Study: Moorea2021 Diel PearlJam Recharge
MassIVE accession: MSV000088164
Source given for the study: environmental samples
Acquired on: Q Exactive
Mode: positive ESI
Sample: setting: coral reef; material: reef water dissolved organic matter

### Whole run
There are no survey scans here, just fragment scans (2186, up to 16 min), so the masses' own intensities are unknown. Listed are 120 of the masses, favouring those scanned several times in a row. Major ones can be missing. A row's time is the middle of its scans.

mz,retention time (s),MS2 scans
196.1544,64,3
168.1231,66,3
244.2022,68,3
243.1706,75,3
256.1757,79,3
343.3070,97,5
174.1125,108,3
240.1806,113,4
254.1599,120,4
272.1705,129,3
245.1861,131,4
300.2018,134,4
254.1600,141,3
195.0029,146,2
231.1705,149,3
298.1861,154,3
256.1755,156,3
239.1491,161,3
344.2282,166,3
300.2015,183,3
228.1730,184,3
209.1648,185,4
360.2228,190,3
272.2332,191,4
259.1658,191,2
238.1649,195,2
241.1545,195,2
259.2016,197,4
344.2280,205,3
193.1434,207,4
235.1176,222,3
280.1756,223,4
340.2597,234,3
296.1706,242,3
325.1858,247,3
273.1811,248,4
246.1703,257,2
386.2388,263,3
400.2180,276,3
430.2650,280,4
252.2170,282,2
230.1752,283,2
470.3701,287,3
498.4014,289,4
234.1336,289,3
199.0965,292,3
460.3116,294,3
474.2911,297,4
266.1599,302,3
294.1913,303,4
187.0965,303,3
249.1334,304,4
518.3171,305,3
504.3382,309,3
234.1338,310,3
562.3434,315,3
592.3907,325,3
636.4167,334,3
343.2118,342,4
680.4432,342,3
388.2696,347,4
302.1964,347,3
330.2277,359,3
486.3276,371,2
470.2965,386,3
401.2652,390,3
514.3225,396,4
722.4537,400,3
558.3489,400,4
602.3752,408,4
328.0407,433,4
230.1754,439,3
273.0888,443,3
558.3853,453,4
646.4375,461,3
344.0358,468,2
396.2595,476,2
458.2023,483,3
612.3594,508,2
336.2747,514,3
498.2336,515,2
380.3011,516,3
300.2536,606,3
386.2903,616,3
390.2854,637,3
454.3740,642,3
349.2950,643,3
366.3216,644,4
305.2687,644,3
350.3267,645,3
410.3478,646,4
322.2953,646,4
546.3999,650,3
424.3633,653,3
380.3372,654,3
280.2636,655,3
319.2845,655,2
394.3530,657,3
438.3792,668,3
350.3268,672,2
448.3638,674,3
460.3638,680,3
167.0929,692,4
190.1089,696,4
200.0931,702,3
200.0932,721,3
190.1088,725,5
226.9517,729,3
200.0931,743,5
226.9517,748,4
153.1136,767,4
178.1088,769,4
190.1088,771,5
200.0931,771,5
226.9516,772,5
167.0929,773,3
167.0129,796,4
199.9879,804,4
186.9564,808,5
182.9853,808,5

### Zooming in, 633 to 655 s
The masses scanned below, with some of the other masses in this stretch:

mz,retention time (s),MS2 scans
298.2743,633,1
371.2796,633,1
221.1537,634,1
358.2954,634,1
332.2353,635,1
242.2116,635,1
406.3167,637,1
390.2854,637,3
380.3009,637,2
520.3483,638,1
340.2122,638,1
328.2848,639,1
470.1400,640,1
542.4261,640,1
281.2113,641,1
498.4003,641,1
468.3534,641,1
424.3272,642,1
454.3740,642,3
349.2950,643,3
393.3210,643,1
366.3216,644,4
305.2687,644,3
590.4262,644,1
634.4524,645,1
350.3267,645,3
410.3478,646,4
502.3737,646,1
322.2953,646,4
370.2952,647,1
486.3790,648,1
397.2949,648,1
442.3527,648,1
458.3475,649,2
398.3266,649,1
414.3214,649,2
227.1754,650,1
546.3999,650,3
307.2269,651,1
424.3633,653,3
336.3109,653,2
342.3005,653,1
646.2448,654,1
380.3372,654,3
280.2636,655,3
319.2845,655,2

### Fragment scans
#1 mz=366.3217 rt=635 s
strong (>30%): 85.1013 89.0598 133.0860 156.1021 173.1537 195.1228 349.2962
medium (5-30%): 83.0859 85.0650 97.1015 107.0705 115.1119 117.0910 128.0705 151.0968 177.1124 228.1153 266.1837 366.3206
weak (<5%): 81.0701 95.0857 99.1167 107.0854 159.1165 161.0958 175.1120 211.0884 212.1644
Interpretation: The ion is C19H44NO5+. Likely class: Organooxygen compounds.

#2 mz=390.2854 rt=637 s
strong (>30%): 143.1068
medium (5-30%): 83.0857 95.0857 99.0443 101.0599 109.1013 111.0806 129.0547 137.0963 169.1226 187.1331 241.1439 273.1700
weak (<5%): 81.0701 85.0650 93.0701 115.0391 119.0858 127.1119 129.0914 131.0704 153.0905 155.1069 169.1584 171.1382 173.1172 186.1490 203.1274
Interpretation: Fragments: 169.1226 C10H17O2+, 143.1068 C8H15O2+, 129.0547 C6H9O3+, 111.0806 C7H11O+, 109.1013 C8H13+, 101.0599 C5H9O2+. The ion is C20H40NO6+.

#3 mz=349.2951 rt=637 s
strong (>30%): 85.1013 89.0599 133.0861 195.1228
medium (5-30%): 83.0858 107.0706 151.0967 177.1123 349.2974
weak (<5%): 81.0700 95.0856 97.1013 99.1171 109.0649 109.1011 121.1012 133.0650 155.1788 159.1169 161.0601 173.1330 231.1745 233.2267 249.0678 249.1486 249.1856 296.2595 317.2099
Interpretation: Ion C19H41O5+, likely [M+H]+ of C19H40O5; structure open. Likely class: Organooxygen compounds.

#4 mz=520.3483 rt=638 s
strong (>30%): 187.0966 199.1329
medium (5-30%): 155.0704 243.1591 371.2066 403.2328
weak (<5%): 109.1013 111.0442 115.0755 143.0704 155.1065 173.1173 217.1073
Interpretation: Ion C26H50NO9+, likely [M+NH4]+ of C26H46O9; structure open.

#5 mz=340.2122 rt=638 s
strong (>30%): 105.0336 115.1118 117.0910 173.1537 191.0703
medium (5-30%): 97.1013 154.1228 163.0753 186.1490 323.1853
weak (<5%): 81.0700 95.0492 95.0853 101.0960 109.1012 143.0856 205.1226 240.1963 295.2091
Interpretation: Assigned ions: 173.1537 C10H21O2+, 115.1118 C7H15O+. Ion C18H30NO5+, likely [M+NH4]+ of C18H26O5; structure open. Likely class: Benzene and substituted derivatives.

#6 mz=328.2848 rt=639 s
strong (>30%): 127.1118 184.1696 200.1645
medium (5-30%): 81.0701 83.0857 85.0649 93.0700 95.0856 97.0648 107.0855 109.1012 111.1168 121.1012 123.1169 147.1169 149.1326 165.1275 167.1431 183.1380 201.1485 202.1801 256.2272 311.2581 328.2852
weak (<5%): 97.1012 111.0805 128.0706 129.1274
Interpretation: The ion is C19H38NO3+.

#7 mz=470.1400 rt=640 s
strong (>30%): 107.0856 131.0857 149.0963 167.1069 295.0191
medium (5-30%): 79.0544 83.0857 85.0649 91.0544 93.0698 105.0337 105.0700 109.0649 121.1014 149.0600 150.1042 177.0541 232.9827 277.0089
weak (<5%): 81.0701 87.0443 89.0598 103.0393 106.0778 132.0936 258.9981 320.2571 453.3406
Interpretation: Low-mass fragments fit 149.0963 C10H13O+, 131.0857 C10H11+, 121.1014 C9H13+, 107.0856 C8H11+, 105.0700 C8H9+. Candidate ion formulas, none certain: C28H21FNO5+, score 0.27.

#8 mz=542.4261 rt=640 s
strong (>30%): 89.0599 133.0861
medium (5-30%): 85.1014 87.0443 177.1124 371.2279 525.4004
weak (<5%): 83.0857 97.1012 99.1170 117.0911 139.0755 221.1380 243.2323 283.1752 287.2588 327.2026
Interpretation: Peaks explained: 525.4004 C27H57O9+, 371.2279 C16H35O9+, 177.1124 C8H17O4+, 133.0861 C6H13O3+, 89.0599 C4H9O2+, 85.1014 C6H13+. Level 3: related to the [M+NH4]+ ion of Polidocanol, CCCCCCCCCCCCOCCOCCOCCOCCOCCOCCOCCOCCOCCO, with -C3H6O (-58.0419 Da). 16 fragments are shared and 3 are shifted. That gives C27H56O9 ([M+NH4]+). The scaffold is a hypothesis.

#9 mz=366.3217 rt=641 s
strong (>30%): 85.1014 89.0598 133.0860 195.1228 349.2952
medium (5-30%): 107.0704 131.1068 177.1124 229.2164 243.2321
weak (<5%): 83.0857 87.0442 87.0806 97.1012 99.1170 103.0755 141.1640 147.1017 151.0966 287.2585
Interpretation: Appears at about the same time as scan 3, and together they fit one molecule, C19H40O5, as [M+H]+ there and [M+NH4]+ here. So this ion is probably C19H44NO5+.
Candidates for C19H40O5 [M+NH4]+, with the chance of each: 2-[2-[2-(2-undecoxyethoxy)ethoxy]ethoxy]ethanol, CCCCCCCCCCCOCCOCCOCCOCCO (49%) | none of these (51%)

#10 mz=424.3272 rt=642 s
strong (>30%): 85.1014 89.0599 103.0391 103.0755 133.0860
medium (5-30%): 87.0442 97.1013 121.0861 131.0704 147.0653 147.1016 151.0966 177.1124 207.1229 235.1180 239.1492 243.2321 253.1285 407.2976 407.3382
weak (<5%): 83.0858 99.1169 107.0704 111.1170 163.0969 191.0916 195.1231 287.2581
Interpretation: Fragments: 133.0860 C6H13O3+, 103.0755 C5H11O2+, 103.0391 C4H7O3+, 89.0599 C4H9O2+. Ion C21H46NO7+, likely [M+NH4]+ of C21H42O7; structure open.
Candidates for C21H42O7 [M+NH4]+, with the chance of each: CCCCCCCCCCCOCCOCCOCCOCCOCC(=O)O (50%) | none of these (50%)

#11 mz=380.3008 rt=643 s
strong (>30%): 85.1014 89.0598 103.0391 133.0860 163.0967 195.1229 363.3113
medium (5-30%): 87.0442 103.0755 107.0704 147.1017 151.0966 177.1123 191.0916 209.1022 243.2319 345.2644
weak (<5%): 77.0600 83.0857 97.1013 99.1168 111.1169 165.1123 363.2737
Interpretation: Ion C19H42NO6+, likely [M+NH4]+ of C19H38O6; structure open. Likely class: Carboxylic acids and derivatives.
Candidates for C19H38O6 [M+NH4]+, with the chance of each: 2-[2-[2-(2-undecoxyethoxy)ethoxy]ethoxy]acetic acid, CCCCCCCCCCCOCCOCCOCCOCC(=O)O (11%) | none of these (89%)

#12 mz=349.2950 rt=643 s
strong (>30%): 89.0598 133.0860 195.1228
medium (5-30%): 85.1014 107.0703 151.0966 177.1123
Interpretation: The ion is C19H41O5+. Likely class: Organooxygen compounds.

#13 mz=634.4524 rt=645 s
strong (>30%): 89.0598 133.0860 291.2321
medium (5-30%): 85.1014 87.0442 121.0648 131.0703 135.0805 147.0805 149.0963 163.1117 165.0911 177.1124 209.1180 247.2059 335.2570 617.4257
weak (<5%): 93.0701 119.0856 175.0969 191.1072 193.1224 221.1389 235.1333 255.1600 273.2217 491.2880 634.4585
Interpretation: Fragment formulas: 291.2321 C19H31O2+, 247.2059 C17H27O+, 133.0860 C6H13O3+, 121.0648 C8H9O+, 89.0598 C4H9O2+, 87.0442 C4H7O2+. [M+NH4]+, C33H60O10, CCCCCCCCCc1ccc(OCCOCCOCCOCCOCCOCCOCCOCCOCCO)cc1, Nonoxynol-9 [level 2]. (Benzenoids > Phenol ethers)

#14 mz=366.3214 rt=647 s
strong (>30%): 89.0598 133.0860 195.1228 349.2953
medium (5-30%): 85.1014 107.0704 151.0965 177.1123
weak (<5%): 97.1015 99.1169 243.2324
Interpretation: Comes out with scan 3, and together they fit one molecule, C19H40O5, as [M+H]+ there and [M+NH4]+ here. That would make the ion C19H44NO5+.
Candidates for C19H40O5 [M+NH4]+, with the chance of each: 2-[2-[2-(2-undecoxyethoxy)ethoxy]ethoxy]ethanol, CCCCCCCCCCCOCCOCCOCCOCCO (49%) | none of these (51%)

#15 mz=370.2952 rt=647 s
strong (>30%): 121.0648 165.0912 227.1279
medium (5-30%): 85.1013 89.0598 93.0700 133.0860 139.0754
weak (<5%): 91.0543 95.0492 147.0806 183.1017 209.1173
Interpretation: Assigned ions: 227.1279 C12H19O4+, 165.0912 C10H13O2+, 139.0754 C8H11O2+, 121.0648 C8H9O+, 93.0700 C7H9+, 85.1013 C6H13+. Ion C21H40NO4+, likely [M+NH4]+ of C21H36O4; structure open. Likely class: Phenol ethers.
Candidates for C21H36O4 [M+NH4]+, with the chance of each: CCCCCCC(C)(C)c1ccc(OCCOCCOCCO)cc1 (29%) | none of these (71%)

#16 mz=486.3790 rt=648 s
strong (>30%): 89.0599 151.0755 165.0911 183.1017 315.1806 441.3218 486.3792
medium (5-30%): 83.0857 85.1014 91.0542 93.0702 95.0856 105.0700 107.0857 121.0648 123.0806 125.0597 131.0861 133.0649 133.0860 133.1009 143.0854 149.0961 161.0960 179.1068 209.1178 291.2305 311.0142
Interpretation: Precursor loses C2H7N to 441.3218. Ion C27H52NO6+, likely [M+NH4]+ of C27H48O6; structure open.

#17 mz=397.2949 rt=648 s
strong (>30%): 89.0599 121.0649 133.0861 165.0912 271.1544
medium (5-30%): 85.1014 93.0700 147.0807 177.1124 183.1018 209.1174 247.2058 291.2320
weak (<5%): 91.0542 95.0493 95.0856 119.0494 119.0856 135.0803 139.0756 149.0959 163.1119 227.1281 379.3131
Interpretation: Fragment formulas: 271.1544 C14H23O5+, 209.1174 C12H17O3+, 165.0912 C10H13O2+, 121.0649 C8H9O+, 93.0700 C7H9+, 85.1014 C6H13+. The ion is C23H41O5+.

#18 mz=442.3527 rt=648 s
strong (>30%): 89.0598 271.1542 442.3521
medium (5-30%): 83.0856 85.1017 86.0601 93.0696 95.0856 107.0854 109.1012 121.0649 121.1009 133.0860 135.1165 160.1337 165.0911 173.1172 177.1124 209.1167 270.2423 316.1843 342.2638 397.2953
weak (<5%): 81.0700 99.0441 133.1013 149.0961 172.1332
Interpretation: Peaks explained: 397.2953 C23H41O5+, 342.2638 C19H36NO4+, 271.1542 C14H23O5+, 165.0911 C10H13O2+, 121.0649 C8H9O+, 93.0696 C7H9+. The ion is C25H48NO5+.

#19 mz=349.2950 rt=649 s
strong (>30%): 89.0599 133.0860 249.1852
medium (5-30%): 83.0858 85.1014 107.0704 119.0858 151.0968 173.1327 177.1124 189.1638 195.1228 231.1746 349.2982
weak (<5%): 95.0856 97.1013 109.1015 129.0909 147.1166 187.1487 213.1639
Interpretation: Ion C19H41O5+, likely [M+H]+ of C19H40O5; structure open. Likely class: Organooxygen compounds.

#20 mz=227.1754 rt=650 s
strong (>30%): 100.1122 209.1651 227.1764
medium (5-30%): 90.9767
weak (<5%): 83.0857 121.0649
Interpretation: The ion is C12H23N2O2+.

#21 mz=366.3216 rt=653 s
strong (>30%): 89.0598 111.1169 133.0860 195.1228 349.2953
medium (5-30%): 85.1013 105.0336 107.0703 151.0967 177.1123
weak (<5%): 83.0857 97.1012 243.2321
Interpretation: This mass peaks at the same time as that of scan 3, and together they fit one molecule, C19H40O5, as [M+H]+ there and [M+NH4]+ here. The ion is then C19H44NO5+.
Candidates for C19H40O5 [M+NH4]+, with the chance of each: 2-[2-[2-(2-undecoxyethoxy)ethoxy]ethoxy]ethanol, CCCCCCCCCCCOCCOCCOCCOCCO (49%) | none of these (51%)

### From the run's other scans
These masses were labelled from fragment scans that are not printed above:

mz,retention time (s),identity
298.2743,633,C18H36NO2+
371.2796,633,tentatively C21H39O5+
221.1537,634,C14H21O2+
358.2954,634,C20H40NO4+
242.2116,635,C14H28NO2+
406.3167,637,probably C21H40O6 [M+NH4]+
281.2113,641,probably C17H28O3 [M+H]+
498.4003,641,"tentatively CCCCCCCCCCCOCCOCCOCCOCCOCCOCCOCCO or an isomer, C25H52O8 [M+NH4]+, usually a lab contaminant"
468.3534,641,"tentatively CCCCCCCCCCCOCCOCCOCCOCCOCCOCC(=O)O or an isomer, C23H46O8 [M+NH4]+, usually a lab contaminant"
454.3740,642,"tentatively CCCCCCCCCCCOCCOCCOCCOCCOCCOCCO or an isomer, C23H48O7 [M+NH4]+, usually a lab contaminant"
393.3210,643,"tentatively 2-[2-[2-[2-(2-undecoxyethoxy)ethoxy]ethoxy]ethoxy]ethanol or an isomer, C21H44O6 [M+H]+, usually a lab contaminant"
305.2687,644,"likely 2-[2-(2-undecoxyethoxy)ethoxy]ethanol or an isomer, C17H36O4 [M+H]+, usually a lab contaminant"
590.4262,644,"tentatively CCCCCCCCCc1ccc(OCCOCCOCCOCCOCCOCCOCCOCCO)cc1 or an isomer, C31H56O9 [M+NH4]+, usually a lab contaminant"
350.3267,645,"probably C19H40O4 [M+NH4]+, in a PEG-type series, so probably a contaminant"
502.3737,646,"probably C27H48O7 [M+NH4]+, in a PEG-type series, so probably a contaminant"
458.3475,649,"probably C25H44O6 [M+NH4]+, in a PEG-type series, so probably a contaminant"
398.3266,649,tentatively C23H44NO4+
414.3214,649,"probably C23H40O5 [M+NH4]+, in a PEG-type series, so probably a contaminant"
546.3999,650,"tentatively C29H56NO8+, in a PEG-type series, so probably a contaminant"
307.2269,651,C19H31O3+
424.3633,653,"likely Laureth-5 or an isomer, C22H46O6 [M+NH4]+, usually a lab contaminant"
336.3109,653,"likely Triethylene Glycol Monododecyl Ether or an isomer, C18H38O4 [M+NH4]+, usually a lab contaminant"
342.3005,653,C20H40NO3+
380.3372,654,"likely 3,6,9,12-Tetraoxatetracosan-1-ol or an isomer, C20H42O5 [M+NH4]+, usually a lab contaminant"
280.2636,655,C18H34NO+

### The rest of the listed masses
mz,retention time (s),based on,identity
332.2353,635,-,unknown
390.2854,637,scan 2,C20H40NO6+
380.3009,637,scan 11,probably C19H38O6 [M+NH4]+
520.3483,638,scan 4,probably C26H46O9 [M+NH4]+
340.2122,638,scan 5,probably C18H26O5 [M+NH4]+
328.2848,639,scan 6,C19H38NO3+
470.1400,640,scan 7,unknown
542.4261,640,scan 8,"probably C27H56O9 [M+NH4]+, in a PEG-type series, so probably a contaminant"
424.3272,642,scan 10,probably C21H42O7 [M+NH4]+
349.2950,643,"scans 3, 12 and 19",probably C19H40O5 [M+H]+
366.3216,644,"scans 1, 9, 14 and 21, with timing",probably [M+NH4]+ of the molecule that gives 349.2950 (C19H40O5)
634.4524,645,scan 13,"putatively Nonoxynol-9, C33H60O10 [M+NH4]+, usually a lab contaminant"
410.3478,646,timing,"probably [M+NH4]+ of the molecule that gives 393.3210 (C21H44O6), usually a lab contaminant"
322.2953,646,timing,"probably [M+NH4]+ of the molecule that gives 305.2687 (likely 2-[2-(2-undecoxyethoxy)ethoxy]ethanol or an isomer), usually a lab contaminant"
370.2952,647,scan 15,"probably C21H36O4 [M+NH4]+, in a PEG-type series, so probably a contaminant"
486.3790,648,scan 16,probably C27H48O6 [M+NH4]+
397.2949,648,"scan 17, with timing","probably [M+H]+ of the molecule that gives 414.3214 (C23H40O5), in a PEG-type series, so probably a contaminant"
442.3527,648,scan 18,C25H48NO5+
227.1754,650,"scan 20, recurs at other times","C12H23N2O2+ (perhaps background, or a peak's tail)"
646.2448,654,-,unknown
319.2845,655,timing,"probably [M+H]+ of the molecule that gives 336.3109 (likely Triethylene Glycol Monododecyl Ether or an isomer), usually a lab contaminant"

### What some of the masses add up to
- At 643 s, 2 masses probably come from one molecule, C19H40O5: 349.2950 [M+H]+ and 366.3216 [M+NH4]+.
- At 643 s, 2 masses probably come from one molecule, tentatively 2-[2-[2-[2-(2-undecoxyethoxy)ethoxy]ethoxy]ethoxy]ethanol or an isomer (C21H44O6), usually a lab contaminant: 393.3210 [M+H]+ and 410.3478 [M+NH4]+.
- At 644 s, 2 masses probably come from one molecule, likely 2-[2-(2-undecoxyethoxy)ethoxy]ethanol or an isomer (C17H36O4), usually a lab contaminant: 305.2687 [M+H]+ and 322.2953 [M+NH4]+.
- At 649 s, 2 masses probably come from one molecule, C23H40O5, in a PEG-type series, so probably a contaminant: 414.3214 [M+NH4]+ and 397.2949 [M+H]+.
- At 653 s, 2 masses probably come from one molecule, likely Triethylene Glycol Monododecyl Ether or an isomer (C18H38O4), usually a lab contaminant: 336.3109 [M+NH4]+ and 319.2845 [M+H]+.